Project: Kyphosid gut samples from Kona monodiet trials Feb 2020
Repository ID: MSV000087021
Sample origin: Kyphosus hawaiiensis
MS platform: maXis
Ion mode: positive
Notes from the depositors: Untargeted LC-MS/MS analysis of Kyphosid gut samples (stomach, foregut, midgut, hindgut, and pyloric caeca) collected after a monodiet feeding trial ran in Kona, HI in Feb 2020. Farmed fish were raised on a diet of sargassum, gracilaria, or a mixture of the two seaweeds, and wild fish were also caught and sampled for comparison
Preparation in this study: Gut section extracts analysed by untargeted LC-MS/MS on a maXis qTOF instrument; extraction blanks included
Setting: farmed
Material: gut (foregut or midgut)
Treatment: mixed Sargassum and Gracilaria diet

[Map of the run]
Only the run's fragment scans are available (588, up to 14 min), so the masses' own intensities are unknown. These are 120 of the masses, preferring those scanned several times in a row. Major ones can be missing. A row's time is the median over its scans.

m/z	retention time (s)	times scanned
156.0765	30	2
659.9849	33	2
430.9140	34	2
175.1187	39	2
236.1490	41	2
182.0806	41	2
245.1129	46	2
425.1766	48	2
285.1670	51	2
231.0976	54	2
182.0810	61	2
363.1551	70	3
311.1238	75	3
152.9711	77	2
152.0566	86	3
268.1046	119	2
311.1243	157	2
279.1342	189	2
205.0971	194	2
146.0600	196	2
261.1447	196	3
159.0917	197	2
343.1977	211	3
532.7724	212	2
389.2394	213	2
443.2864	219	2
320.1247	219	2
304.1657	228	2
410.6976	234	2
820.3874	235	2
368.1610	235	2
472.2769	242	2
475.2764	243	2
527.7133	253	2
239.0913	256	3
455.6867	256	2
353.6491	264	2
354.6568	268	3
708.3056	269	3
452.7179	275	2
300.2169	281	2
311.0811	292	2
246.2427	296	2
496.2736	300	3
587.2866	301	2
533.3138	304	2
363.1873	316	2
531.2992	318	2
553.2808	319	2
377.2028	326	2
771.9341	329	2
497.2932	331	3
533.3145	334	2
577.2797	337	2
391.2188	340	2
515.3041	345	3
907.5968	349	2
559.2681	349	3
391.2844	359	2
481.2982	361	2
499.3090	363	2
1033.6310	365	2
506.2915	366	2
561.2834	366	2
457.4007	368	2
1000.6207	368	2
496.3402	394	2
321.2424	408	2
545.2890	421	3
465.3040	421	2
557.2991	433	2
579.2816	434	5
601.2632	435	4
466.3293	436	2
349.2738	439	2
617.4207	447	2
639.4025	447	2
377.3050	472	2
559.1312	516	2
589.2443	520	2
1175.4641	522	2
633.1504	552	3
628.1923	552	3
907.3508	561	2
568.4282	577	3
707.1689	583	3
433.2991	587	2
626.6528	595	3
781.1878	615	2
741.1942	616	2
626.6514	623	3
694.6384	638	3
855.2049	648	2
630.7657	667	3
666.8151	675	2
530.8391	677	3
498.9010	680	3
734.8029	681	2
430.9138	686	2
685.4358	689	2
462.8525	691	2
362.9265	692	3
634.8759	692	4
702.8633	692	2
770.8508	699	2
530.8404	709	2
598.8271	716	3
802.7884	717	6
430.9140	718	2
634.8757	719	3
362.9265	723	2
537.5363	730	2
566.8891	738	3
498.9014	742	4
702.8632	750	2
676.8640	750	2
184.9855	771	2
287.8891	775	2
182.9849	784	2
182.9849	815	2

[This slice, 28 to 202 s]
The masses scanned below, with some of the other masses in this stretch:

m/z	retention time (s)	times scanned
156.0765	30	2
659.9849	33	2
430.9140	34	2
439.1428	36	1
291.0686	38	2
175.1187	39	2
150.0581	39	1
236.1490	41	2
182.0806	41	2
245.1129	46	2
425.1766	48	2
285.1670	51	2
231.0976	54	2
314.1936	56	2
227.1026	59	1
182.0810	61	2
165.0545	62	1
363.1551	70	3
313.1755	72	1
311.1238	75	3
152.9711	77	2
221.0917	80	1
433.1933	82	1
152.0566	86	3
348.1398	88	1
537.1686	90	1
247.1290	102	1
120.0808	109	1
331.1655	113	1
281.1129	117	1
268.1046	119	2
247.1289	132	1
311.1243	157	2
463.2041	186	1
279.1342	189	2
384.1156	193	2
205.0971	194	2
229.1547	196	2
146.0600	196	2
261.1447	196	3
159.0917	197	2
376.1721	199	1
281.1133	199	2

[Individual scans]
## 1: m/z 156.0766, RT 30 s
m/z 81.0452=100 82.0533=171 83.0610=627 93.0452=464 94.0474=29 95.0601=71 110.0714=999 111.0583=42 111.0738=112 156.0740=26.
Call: Neutral formula C6H9N3O2 ([M+H]+); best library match histidine, SMILES NC(Cc1cnc[nH]1)C(=O)O. Belongs to Carboxylic acids and derivatives.
Peaks: 81.0452 C4H5N2+ from *Cc1cnc[nH]1; 83.0610 C4H7N2+ from *Cc1cnc[nH]1; 93.0452 C5H5N2+ (CH5NO2 lost); 95.0601 C5H7N2+ (CH3NO2 lost); 110.0714 C5H8N3+ histidine immonium

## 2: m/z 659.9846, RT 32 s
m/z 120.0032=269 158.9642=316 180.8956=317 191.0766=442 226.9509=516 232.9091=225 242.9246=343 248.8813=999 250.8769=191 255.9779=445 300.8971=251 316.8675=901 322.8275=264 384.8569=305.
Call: Likely inorganic or metal-containing ion. (p = 0.80)

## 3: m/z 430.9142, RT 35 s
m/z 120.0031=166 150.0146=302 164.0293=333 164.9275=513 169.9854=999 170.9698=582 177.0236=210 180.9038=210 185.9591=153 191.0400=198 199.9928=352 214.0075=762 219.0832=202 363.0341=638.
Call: Likely salt cluster ion. A better scan would help confirm this. (p = 0.78)

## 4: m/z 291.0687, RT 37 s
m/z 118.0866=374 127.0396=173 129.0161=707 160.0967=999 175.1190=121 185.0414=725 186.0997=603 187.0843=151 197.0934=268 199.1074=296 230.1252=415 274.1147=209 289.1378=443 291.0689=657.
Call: Likely formula C9H16O9 ([M+Na]+, ion C9H16NaO9+). Some main peaks are unassigned, so the spectrum may be mixed.

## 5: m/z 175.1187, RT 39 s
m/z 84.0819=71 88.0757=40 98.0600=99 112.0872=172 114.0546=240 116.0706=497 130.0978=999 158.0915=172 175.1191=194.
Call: The ion is C6H15N4O2+. (p = 1.00). Class: Carboxylic acids and derivatives.
Peaks: 88.0757 C4H10NO+ (C2H5N3O lost); 98.0600 C5H8NO+ (CH7N3O lost); 112.0872 C5H10N3+ (CH5NO2 lost); 114.0546 C5H8NO2+ (CH7N3 lost); 116.0706 C5H10NO2+ (CH5N3 lost); 130.0978 C5H12N3O+ (CH3NO lost); 158.0915 C6H12N3O2+ (NH3 lost); 175.1191 C6H15N4O2+ precursor

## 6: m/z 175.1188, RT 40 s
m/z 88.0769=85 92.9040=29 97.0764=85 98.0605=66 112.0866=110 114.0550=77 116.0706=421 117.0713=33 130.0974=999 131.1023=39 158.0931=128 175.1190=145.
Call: The ion is C6H15N4O2+. (p = 1.00). Class: Carboxylic acids and derivatives.
Peaks: 97.0764 C5H9N2+ (CH6N2O2 lost); 98.0605 C5H8NO+ (CH7N3O lost); 112.0866 C5H10N3+ (CH5NO2 lost); 114.0550 C5H8NO2+ (CH7N3 lost); 116.0706 C5H10NO2+ (CH5N3 lost); 130.0974 C5H12N3O+ (CH3NO lost); 158.0931 C6H12N3O2+ (NH3 lost); 175.1190 C6H15N4O2+ precursor

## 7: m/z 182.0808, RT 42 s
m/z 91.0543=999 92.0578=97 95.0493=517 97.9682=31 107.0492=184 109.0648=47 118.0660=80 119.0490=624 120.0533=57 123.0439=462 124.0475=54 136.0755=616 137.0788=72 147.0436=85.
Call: Neutral formula C9H11NO3 ([M+H]+); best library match Tyrosine, SMILES NC(Cc1ccc(O)cc1)C(=O)O. Class: Organic acids and derivatives > Carboxylic acids and derivatives.
Peaks: 91.0543 C7H7+ benzyl/tropylium; 95.0493 C6H7O+ from *c1ccc(O)cc1; 107.0492 C7H7O+ hydroxybenzyl; 109.0648 C7H9O+ from *Cc1ccc(O)cc1; 118.0660 C8H8N+ (CH2O2 + H2O lost); 119.0490 C8H7O+ (CH5NO2 lost); 123.0439 C7H7O2+ (C2H5NO lost); 136.0755 C8H10NO+ tyrosine immonium; 147.0436 C9H7O2+ (H2O + NH3 lost)

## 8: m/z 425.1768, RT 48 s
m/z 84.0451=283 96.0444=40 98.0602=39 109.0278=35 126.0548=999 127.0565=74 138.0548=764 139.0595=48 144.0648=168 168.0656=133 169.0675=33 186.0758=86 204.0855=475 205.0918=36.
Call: [M+H]+ of C16H28N2O11; a weak lead is NAGOS-2, CC(=O)NC1C(O)OC(CO)C(OC2OC(CO)C(O)C(O)C2NC(C)=O)C1O or something close to it. (p = 0.53). Class: Organooxygen compounds.
Possible structures for C16H28N2O11 [M+H]+ (probability): NAGOS-2, CC(=O)NC1C(O)OC(CO)C(OC2OC(CO)C(O)C(O)C2NC(C)=O)C1O, p=0.35; GlcpNAc-(1->3)-GalpNAc, CC(=O)NC1C(OC2C(O)C(CO)OC(O)C2NC(C)=O)OC(CO)C(O)C1O, p=0.20; CC(=O)NC1C(O)OC(COC2OC(CO)C(O)C(O)C2NC(C)=O)C(O)C1O, p=0.05; alpha-GalpNAc-(1->3)-GalfNAc, CC(=O)NC1C(OC2C(NC(C)=O)C(O)OC2C(O)CO)OC(CO)C(O)C1O, p=0.04; not listed, p=0.36
Peaks: 84.0451 C4H6NO+; 126.0548 C6H8NO2+; 138.0548 C7H8NO2+; 144.0648 C6H10NO3+; 168.0656 C8H10NO3+; 186.0758 C8H12NO4+

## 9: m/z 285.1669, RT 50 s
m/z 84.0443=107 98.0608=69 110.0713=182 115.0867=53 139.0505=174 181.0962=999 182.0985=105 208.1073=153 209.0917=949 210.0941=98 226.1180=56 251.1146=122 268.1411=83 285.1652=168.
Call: Likely formula C11H20N6O3 ([M+H]+, ion C11H21N6O3+). (p = 0.83). Class: Carboxylic acids and derivatives.
Possible structures for C11H20N6O3 [M+H]+ (probability): N=C(N)NCCCC1NC(=O)C(CCC(N)=O)NC1=O (in silico), p=0.14; not listed, p=0.86
Peaks: 84.0443 C4H6NO+; 98.0608 C5H8NO+; 110.0713 C5H8N3+; 115.0867 C5H11N2O+; 139.0505 C6H7N2O2+; 208.1073 C10H14N3O2+ (CH7N3O lost); 226.1180 C10H16N3O3+ (CH5N3 lost); 268.1411 C11H18N5O3+ (NH3 lost); 285.1652 C11H21N6O3+ precursor

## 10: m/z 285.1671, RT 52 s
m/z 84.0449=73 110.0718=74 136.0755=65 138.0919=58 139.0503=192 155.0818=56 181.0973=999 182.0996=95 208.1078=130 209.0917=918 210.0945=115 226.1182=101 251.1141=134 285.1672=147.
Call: Best ion formula, uncertain: C11H21N6O3+. (p = 0.54).
Possible structures for C11H20N6O3 [M+H]+ (probability): N=C(N)NCCCC1NC(=O)C(CCC(N)=O)NC1=O (in silico), p=0.17; not listed, p=0.83
Peaks: 84.0449 C4H6NO+; 110.0718 C5H8N3+; 136.0755 C8H10NO+; 138.0919 C8H12NO+; 139.0503 C6H7N2O2+; 155.0818 C7H11N2O2+; 181.0973 C9H13N2O2+; 208.1078 C10H14N3O2+ (CH7N3O lost); 226.1182 C10H16N3O3+ (CH5N3 lost); 285.1672 C11H21N6O3+ precursor

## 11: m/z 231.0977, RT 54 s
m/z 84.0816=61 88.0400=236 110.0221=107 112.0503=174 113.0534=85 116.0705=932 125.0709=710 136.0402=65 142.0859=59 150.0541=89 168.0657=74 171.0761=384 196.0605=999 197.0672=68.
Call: Likely formula C9H14N2O5 ([M+H]+, ion C9H15N2O5+). (p = 0.99). Class: Carboxylic acids and derivatives.
Possible structures for C9H14N2O5 [M+H]+ (probability): Aspartyl-proline, NC(CC(=O)O)C(=O)N1CCCC1C(=O)O, p=0.27; not listed, p=0.73
Peaks: 84.0816 C5H10N+; 88.0400 C3H6NO2+; 116.0705 C5H10NO2+; 125.0709 C6H9N2O+; 136.0402 C7H6NO2+; 142.0859 C7H12NO2+ (C2H3NO3 lost); 150.0541 C8H8NO2+; 168.0657 C8H10NO3+ (CH5NO2 lost); 171.0761 C7H11N2O3+ (C2H4O2 lost); 196.0605 C9H10NO4+ (H2O + NH3 lost)

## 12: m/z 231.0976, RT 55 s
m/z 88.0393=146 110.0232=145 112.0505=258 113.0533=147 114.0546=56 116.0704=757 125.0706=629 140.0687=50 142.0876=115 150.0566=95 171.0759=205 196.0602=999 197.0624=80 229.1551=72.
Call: Likely formula C9H14N2O5 ([M+H]+, ion C9H15N2O5+). (p = 1.00). Class: Carboxylic acids and derivatives.
Possible structures for C9H14N2O5 [M+H]+ (probability): Aspartyl-proline, NC(CC(=O)O)C(=O)N1CCCC1C(=O)O, p=0.27; not listed, p=0.73
Peaks: 88.0393 C3H6NO2+; 110.0232 C5H4NO2+; 116.0704 C5H10NO2+; 125.0706 C6H9N2O+; 171.0759 C7H11N2O3+ (C2H4O2 lost); 196.0602 C9H10NO4+ (H2O + NH3 lost)

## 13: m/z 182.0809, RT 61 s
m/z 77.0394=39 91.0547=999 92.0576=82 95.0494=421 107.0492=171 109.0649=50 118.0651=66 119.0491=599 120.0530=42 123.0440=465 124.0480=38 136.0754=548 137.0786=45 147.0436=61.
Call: Tyrosine, C9H11NO3, [M+H]+, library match (level 2). SMILES NC(Cc1ccc(O)cc1)C(=O)O. (Organic acids and derivatives / Carboxylic acids and derivatives).
Peaks: 77.0394 C6H5+ phenyl; 91.0547 C7H7+ benzyl/tropylium; 95.0494 C6H7O+ from *c1ccc(O)cc1; 107.0492 C7H7O+ hydroxybenzyl; 109.0649 C7H9O+ from *Cc1ccc(O)cc1; 118.0651 C8H8N+ (CH2O2 + H2O lost); 119.0491 C8H7O+ (CH5NO2 lost); 123.0440 C7H7O2+ (C2H5NO lost); 136.0754 C8H10NO+ tyrosine immonium; 147.0436 C9H7O2+ (H2O + NH3 lost)

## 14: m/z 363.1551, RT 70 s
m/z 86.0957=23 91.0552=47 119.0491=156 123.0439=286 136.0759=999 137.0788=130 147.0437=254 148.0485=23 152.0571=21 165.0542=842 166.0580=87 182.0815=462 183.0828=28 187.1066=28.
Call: The ion is C18H23N2O6+. (p = 1.00). Class: Carboxylic acids and derivatives.
Peaks: 91.0552 C7H7+; 119.0491 C8H7O+; 123.0439 C7H7O2+; 136.0759 C8H10NO+; 147.0437 C9H7O2+; 165.0542 C9H9O3+; 182.0815 C9H12NO3+

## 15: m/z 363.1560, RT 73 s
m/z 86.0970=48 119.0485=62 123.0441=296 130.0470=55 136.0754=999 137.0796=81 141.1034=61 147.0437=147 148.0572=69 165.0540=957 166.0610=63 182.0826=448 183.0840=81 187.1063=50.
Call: The ion is C18H23N2O6+. (p = 1.00). Class: Carboxylic acids and derivatives.
Peaks: 86.0970 C5H12N+; 119.0485 C8H7O+; 123.0441 C7H7O2+; 136.0754 C8H10NO+; 147.0437 C9H7O2+; 165.0540 C9H9O3+

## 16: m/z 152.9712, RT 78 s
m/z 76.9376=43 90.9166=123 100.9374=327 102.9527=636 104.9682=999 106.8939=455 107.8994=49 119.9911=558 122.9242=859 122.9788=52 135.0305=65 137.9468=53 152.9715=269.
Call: Likely inorganic or metal-containing ion. (p = 0.80)

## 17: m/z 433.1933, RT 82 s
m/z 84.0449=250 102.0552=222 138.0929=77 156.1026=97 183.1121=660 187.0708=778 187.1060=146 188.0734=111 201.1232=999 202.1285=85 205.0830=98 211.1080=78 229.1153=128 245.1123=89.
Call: Best ion formula, uncertain: C17H29N4O9+. (p = 0.56).
Peaks: 84.0449 C4H6NO+; 102.0552 C4H8NO2+; 156.1026 C8H14NO2+; 183.1121 C9H15N2O2+; 187.0708 C7H11N2O4+; 201.1232 C9H17N2O3+; 211.1080 C10H15N2O3+; 245.1123 C10H17N2O5+

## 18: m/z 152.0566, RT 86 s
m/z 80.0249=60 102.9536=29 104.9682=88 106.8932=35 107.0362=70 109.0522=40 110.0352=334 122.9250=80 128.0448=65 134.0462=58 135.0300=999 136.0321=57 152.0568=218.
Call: Putatively guanine (C5H5N5O, [M+H]+): Nc1nc(=O)c2[nH]cnc2[nH]1 The isomer Isoguanine (Nc1nc(=O)[nH]c2nc[nH]c12) fits about as well. Compound class: Imidazopyrimidines.
Peaks: 110.0352 C4H4N3O+ (CH2N2 lost); 134.0462 C5H4N5+ (H2O lost); 135.0300 C5H3N4O+ (NH3 lost); 152.0568 C5H6N5O+ precursor

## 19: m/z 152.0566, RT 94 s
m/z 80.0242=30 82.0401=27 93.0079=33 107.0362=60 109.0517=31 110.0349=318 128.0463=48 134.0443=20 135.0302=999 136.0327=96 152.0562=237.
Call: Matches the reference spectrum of guanine. Formula C5H5N5O, ion [M+H]+, structure Nc1nc(=O)c2[nH]cnc2[nH]1. Could also be Isoguanine (Nc1nc(=O)[nH]c2nc[nH]c12). (Organoheterocyclic compounds > Imidazopyrimidines).
Peaks: 109.0517 C4H5N4+ (HNCO lost); 110.0349 C4H4N3O+ (CH2N2 lost); 135.0302 C5H3N4O+ (NH3 lost); 152.0562 C5H6N5O+ precursor

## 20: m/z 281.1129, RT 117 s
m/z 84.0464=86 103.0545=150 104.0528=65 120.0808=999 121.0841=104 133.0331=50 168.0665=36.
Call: Likely formula C13H16N2O5 ([M+H]+, ion C13H17N2O5+). (p = 0.73). Class: Carboxylic acids and derivatives.
Possible structures for C13H16N2O5 [M+H]+ (probability): H-phe-asp-oh, NC(Cc1ccccc1)C(=O)NC(CC(=O)O)C(=O)O, p=0.46; not listed, p=0.54
Peaks: 103.0545 C8H7+; 120.0808 C8H10N+

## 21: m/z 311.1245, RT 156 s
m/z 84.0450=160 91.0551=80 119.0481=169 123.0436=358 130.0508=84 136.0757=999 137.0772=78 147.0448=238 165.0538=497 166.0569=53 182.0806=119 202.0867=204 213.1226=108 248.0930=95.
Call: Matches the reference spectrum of Glutamyltyrosine. Formula C14H18N2O6, ion [M+H]+, structure NC(CCC(=O)NC(Cc1ccc(O)cc1)C(=O)O)C(=O)O. Class: Organic acids and derivatives > Carboxylic acids and derivatives.
Peaks: 84.0450 C4H6NO+; 91.0551 C7H7+ benzyl/tropylium; 123.0436 C7H7O2+; 130.0508 C5H8NO3+ from *C(=O)CCC(N)C(=O)O; 136.0757 C8H10NO+ tyrosine immonium; 147.0448 C9H7O2+; 165.0538 C9H9O3+ from *C(Cc1ccc(O)cc1)C(=O)O; 182.0806 C9H12NO3+ from *NC(Cc1ccc(O)cc1)C(=O)O; 202.0867 C12H12NO2+

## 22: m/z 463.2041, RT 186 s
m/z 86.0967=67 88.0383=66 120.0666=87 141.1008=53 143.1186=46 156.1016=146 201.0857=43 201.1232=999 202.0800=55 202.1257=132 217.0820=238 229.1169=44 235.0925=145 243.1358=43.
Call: The ion is C18H31N4O10+. (p = 1.00). Class: Polypeptides.
Peaks: 86.0967 C5H12N+; 143.1186 C7H15N2O+; 156.1016 C8H14NO2+; 201.1232 C9H17N2O3+; 217.0820 C8H13N2O5+; 235.0925 C8H15N2O6+

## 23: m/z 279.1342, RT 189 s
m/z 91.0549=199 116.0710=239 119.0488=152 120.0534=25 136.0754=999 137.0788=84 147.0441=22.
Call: Tentative: tyrosyl-proline (C14H18N2O4, [M+H]+), NC(Cc1ccc(O)cc1)C(=O)N1CCCC1C(=O)O, or a close isomer. (Organic acids and derivatives / Carboxylic acids and derivatives).
Peaks: 91.0549 C7H7+; 116.0710 C5H10NO2+; 119.0488 C8H7O+; 136.0754 C8H10NO+; 147.0441 C9H7O2+

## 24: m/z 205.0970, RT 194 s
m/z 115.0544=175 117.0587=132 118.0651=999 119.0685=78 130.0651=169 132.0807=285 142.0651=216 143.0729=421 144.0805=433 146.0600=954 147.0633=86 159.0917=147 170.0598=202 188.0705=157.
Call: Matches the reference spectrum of Tryptophan. Formula C11H12N2O2, ion [M+H]+, structure NC(Cc1c[nH]c2ccccc12)C(=O)O. Isomers are not excluded. Belongs to Organoheterocyclic compounds / Indoles and derivatives.
Peaks: 115.0544 C9H7+ (C2H6N2O2 lost); 118.0651 C8H8N+ from *c1c[nH]c2ccccc12; 130.0651 C9H8N+ indolylmethyl (quinolinium); 132.0807 C9H10N+ from *Cc1c[nH]c2ccccc12; 142.0651 C10H8N+ (CH5NO2 lost); 143.0729 C10H9N+•; 144.0805 C10H10N+ (CH3NO2 lost); 146.0600 C9H8NO+ (C2H5NO lost); 159.0917 C10H11N2+ tryptophan immonium; 170.0598 C11H8NO+ (H2O + NH3 lost); 188.0705 C11H10NO2+ (NH3 lost)

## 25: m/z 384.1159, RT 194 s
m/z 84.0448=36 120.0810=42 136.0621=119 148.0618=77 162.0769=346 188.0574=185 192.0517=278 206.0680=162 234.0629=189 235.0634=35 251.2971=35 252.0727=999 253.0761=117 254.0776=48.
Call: [M+H]+ of S-N6-succinyladenosine (C14H17N5O8); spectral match. O=C(O)CC(Nc1ncnc2c1ncn2C1OC(CO)C(O)C1O)C(=O)O. Compound class: Purine nucleosides.
Peaks: 136.0621 C5H6N5+ protonated adenine; 148.0618 C6H6N5+; 188.0574 C8H6N5O+; 192.0517 C7H6N5O2+; 206.0680 C8H8N5O2+; 234.0629 C9H8N5O3+; 252.0727 C9H10N5O4+ from *n1cnc2c(NC(CC(=O)O)C(=O)O)ncnc21

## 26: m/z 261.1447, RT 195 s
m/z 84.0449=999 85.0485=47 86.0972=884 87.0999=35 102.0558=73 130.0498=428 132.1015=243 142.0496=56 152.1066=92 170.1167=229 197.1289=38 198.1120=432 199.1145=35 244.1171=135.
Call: C11H20N2O5, seen as [M+H]+. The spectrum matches gamma-Glutamylleucine, CC(C)CC(NC(=O)CCC(N)C(=O)O)C(=O)O (MSI level 2). Regioisomers cannot be ruled out by MS2. Belongs to Organic acids and derivatives > Carboxylic acids and derivatives.
Peaks: 84.0449 C4H6NO+; 86.0972 C5H12N+; 130.0498 C5H8NO3+; 132.1015 C6H14NO2+; 142.0496 C6H8NO3+; 152.1066 C9H14NO+; 170.1167 C9H16NO2+ (C2H5NO3 lost); 197.1289 C10H17N2O2+ (CH2O2 + H2O lost); 198.1120 C10H16NO3+ (CH5NO2 lost)

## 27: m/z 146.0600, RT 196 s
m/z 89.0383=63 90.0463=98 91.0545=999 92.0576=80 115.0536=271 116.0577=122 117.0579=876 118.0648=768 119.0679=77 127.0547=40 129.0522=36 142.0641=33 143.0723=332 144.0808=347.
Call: The ion is C9H8NO+. (p = 1.00). Class: Indoles and derivatives. May be an in-source fragment.
Peaks: 89.0383 C7H5+ (C2H3NO lost); 91.0545 C7H7+ (C2HNO lost); 117.0579 C8H7N+•; 118.0648 C8H8N+ (CO lost)

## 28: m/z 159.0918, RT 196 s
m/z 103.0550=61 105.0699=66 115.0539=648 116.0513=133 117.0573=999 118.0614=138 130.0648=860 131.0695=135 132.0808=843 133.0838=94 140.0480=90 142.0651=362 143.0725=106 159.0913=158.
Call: Likely formula C10H10N2 ([M+H]+, ion C10H11N2+). (p = 0.94). Class: Indoles and derivatives.
Possible structures for C10H10N2 [M+H]+ (probability): 1,2,3,4-tetrahydropyrrolo[2,3-b]indole, c1ccc2c3c([nH]c2c1)NCC3, p=0.25; 3-(aziridin-2-yl)-1H-indole, c1ccc2c(C3CN3)c[nH]c2c1, p=0.10; 2-(1H-indol-3-yl)ethanimine, N=CCc1c[nH]c2ccccc12, p=0.06; not listed, p=0.59
Peaks: 103.0550 C8H7+ (C2H4N2 lost); 105.0699 C8H9+ (C2H2N2 lost); 115.0539 C9H7+ (CH4N2 lost); 117.0573 C8H7N+•; 130.0648 C9H8N+ (CH3N lost); 132.0808 C9H10N+ (HCN lost); 142.0651 C10H8N+ (NH3 lost); 143.0725 C10H9N+•; 159.0913 C10H11N2+ precursor

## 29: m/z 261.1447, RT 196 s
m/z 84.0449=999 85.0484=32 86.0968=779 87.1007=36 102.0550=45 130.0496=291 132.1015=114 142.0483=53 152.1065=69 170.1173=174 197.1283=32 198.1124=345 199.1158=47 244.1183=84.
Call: C11H20N2O5, seen as [M+H]+. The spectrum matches gamma-Glutamylleucine, CC(C)CC(NC(=O)CCC(N)C(=O)O)C(=O)O (MSI level 2). Regioisomers cannot be ruled out by MS2. Class: Organic acids and derivatives / Carboxylic acids and derivatives.
Peaks: 84.0449 C4H6NO+; 86.0968 C5H12N+; 130.0496 C5H8NO3+; 132.1015 C6H14NO2+; 152.1065 C9H14NO+; 170.1173 C9H16NO2+ (C2H5NO3 lost); 197.1283 C10H17N2O2+ (CH2O2 + H2O lost); 198.1124 C10H16NO3+ (CH5NO2 lost)

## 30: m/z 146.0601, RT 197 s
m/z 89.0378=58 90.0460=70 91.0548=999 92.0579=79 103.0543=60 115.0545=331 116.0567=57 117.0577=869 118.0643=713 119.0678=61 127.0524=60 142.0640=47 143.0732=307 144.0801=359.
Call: The ion is C9H8NO+. (p = 1.00). Class: Indoles and derivatives. May be an in-source fragment.
Peaks: 89.0378 C7H5+ (C2H3NO lost); 91.0548 C7H7+ (C2HNO lost); 103.0543 C8H7+ (HNCO lost); 117.0577 C8H7N+•; 118.0643 C8H8N+ (CO lost)

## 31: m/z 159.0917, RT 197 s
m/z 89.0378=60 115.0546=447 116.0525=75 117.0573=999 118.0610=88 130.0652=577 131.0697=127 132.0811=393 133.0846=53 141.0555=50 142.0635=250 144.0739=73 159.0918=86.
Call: Likely formula C10H10N2 ([M+H]+, ion C10H11N2+). (p = 0.94). Class: Indoles and derivatives.
Possible structures for C10H10N2 [M+H]+ (probability): 1,2,3,4-tetrahydropyrrolo[2,3-b]indole, c1ccc2c3c([nH]c2c1)NCC3, p=0.25; 3-(aziridin-2-yl)-1H-indole, c1ccc2c(C3CN3)c[nH]c2c1, p=0.10; 2-(1H-indol-3-yl)ethanimine, N=CCc1c[nH]c2ccccc12, p=0.06; not listed, p=0.59
Peaks: 89.0378 C7H5+ (C3H6N2 lost); 115.0546 C9H7+ (CH4N2 lost); 117.0573 C8H7N+•; 130.0652 C9H8N+ (CH3N lost); 132.0811 C9H10N+ (HCN lost); 159.0918 C10H11N2+ precursor

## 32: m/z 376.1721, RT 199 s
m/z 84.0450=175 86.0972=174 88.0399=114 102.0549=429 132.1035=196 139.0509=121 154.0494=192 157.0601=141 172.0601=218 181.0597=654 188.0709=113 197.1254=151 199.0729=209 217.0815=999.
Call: Likely formula C15H25N3O8 ([M+H]+, ion C15H26N3O8+). (p = 0.96). Class: Polypeptides.
Possible structures for C15H25N3O8 [M+H]+ (probability): Asp-Glu-Leu, CC(C)CC(NC(=O)C(CCC(=O)O)NC(=O)C(N)CC(=O)O)C(=O)O, p=0.10; Asp-Glu-Ile, CCC(C)C(NC(=O)C(CCC(=O)O)NC(=O)C(N)CC(=O)O)C(=O)O, p=0.07; Glu-Asp-Ile, CCC(C)C(NC(=O)C(CC(=O)O)NC(=O)C(N)CCC(=O)O)C(=O)O, p=0.04; not listed, p=0.79
Peaks: 84.0450 C4H6NO+; 86.0972 C5H12N+; 88.0399 C3H6NO2+; 102.0549 C4H8NO2+; 139.0509 C6H7N2O2+; 154.0494 C7H8NO3+; 157.0601 C6H9N2O3+; 172.0601 C7H10NO4+; 188.0709 C11H10NO2+; 217.0815 C8H13N2O5+

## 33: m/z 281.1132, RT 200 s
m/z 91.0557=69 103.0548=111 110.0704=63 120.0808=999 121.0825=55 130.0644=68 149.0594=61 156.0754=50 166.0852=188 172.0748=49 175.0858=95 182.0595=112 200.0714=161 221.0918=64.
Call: Asp-Phe, NC(CC(=O)O)C(=O)NC(Cc1ccccc1)C(=O)O or a close isomer (C13H16N2O5, [M+H]+). (p = 0.98). Class: Carboxylic acids and derivatives.
Peaks: 103.0548 C8H7+; 120.0808 C8H10N+; 130.0644 C9H8N+; 149.0594 C9H9O2+; 172.0748 C11H10NO+; 175.0858 C10H11N2O+; 182.0595 C12H8NO+; 200.0714 C12H10NO2+; 221.0918 C11H13N2O3+ (C2H4O2 lost)

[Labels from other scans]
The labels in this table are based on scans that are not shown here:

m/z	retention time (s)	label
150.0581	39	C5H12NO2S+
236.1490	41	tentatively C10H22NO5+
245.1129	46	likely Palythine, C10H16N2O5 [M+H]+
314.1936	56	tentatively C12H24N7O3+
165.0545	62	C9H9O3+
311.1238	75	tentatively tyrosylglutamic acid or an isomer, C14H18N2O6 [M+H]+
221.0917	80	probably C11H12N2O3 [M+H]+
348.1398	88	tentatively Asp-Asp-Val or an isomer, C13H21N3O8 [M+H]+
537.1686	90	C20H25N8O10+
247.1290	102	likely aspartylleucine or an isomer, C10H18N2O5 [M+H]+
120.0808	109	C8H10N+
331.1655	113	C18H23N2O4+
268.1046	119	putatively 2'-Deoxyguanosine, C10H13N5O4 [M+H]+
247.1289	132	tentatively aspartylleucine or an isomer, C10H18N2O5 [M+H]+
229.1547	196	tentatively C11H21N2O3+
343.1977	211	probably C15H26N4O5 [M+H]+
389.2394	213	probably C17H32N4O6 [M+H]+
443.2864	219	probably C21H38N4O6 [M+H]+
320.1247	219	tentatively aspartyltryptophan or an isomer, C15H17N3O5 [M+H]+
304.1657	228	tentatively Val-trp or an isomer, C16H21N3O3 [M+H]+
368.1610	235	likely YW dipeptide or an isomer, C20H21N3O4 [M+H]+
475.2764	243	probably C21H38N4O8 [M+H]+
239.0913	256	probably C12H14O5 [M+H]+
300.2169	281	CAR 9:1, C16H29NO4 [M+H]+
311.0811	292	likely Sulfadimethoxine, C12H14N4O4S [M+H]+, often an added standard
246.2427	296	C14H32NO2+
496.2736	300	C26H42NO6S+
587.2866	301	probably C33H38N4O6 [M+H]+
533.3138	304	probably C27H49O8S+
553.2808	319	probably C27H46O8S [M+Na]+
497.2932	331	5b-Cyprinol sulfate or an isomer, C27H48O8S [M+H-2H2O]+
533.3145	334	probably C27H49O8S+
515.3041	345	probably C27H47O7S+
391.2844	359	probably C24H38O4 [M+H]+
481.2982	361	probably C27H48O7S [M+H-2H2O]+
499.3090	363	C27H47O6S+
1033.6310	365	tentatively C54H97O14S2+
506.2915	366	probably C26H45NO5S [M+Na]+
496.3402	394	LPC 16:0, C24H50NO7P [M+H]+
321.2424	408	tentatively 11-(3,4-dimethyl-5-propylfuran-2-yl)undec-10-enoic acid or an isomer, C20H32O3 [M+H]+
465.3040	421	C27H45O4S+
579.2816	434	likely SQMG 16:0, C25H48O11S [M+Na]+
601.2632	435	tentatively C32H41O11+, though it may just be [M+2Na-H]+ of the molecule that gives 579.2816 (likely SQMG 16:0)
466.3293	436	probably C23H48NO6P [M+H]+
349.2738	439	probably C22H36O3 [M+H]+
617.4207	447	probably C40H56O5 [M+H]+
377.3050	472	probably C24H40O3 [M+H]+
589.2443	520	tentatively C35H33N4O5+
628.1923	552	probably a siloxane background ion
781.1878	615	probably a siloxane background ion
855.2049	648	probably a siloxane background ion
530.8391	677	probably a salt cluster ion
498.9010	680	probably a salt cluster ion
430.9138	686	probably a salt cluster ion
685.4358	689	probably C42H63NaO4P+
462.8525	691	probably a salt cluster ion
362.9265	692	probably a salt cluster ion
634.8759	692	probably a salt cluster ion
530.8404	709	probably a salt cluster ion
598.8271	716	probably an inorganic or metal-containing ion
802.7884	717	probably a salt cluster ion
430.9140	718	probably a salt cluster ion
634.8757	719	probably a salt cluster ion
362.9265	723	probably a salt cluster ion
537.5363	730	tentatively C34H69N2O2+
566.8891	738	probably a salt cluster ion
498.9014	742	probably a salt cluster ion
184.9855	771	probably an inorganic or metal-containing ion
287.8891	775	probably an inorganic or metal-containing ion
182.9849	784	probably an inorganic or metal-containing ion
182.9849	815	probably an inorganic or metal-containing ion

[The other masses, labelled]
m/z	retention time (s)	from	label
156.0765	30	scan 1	putatively histidine, C6H9N3O2 [M+H]+
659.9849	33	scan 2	probably an inorganic or metal-containing ion
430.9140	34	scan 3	probably a salt cluster ion
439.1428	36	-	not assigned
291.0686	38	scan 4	probably C9H16O9 [M+Na]+ (the spectrum may be mixed)
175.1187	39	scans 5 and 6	C6H15N4O2+
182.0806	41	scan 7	putatively Tyrosine, C9H11NO3 [M+H]+
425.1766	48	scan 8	tentatively NAGOS-2 or an isomer, C16H28N2O11 [M+H]+
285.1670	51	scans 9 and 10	probably C11H20N6O3 [M+H]+
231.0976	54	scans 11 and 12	probably C9H14N2O5 [M+H]+
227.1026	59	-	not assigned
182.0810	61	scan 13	putatively Tyrosine, C9H11NO3 [M+H]+
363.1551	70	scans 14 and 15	C18H23N2O6+
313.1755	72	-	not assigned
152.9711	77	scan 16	probably an inorganic or metal-containing ion
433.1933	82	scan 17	tentatively C17H29N4O9+
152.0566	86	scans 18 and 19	putatively guanine or an isomer, C5H5N5O [M+H]+
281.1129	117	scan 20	probably C13H16N2O5 [M+H]+
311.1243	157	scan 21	putatively Glutamyltyrosine, C14H18N2O6 [M+H]+
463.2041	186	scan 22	C18H31N4O10+
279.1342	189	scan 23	tentatively tyrosyl-proline or an isomer, C14H18N2O4 [M+H]+
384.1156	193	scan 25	putatively S-N6-succinyladenosine, C14H17N5O8 [M+H]+
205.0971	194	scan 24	putatively Tryptophan, C11H12N2O2 [M+H]+
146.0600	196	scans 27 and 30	C9H8NO+
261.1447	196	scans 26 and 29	putatively gamma-Glutamylleucine or an isomer, C11H20N2O5 [M+H]+
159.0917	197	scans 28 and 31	probably C10H10N2 [M+H]+
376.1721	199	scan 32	probably C15H25N3O8 [M+H]+
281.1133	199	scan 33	Asp-Phe or an isomer, C13H16N2O5 [M+H]+
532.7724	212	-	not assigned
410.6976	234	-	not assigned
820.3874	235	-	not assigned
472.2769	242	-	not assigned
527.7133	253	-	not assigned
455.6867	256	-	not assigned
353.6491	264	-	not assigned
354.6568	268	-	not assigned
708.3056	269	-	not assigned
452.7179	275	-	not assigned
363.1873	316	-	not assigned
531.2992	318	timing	probably [M+H]+ of the molecule that gives 553.2808 (C27H46O8S)
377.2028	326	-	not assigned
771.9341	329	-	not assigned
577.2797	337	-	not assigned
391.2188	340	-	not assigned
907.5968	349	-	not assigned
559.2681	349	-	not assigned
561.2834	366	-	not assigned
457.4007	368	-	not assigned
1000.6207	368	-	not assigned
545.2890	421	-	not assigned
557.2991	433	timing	probably [M+H]+ of the molecule that gives 579.2816 (likely SQMG 16:0)
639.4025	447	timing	probably [M+Na]+ of the molecule that gives 617.4207 (C40H56O5)
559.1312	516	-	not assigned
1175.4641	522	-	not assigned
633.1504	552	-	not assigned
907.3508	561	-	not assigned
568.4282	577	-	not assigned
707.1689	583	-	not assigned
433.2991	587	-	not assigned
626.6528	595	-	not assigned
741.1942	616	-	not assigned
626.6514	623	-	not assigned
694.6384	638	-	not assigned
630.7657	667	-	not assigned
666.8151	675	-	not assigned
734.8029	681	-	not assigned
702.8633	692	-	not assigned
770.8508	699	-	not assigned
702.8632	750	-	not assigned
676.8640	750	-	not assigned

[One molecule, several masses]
- At 319 s, 2 masses probably come from one molecule, C27H46O8S: 553.2808 [M+Na]+ and 531.2992 [M+H]+.
- At 434 s, 2 masses probably come from one molecule, likely SQMG 16:0 (C25H48O11S): 579.2816 [M+Na]+ and 557.2991 [M+H]+.
- At 447 s, 2 masses probably come from one molecule, C40H56O5: 617.4207 [M+H]+ and 639.4025 [M+Na]+.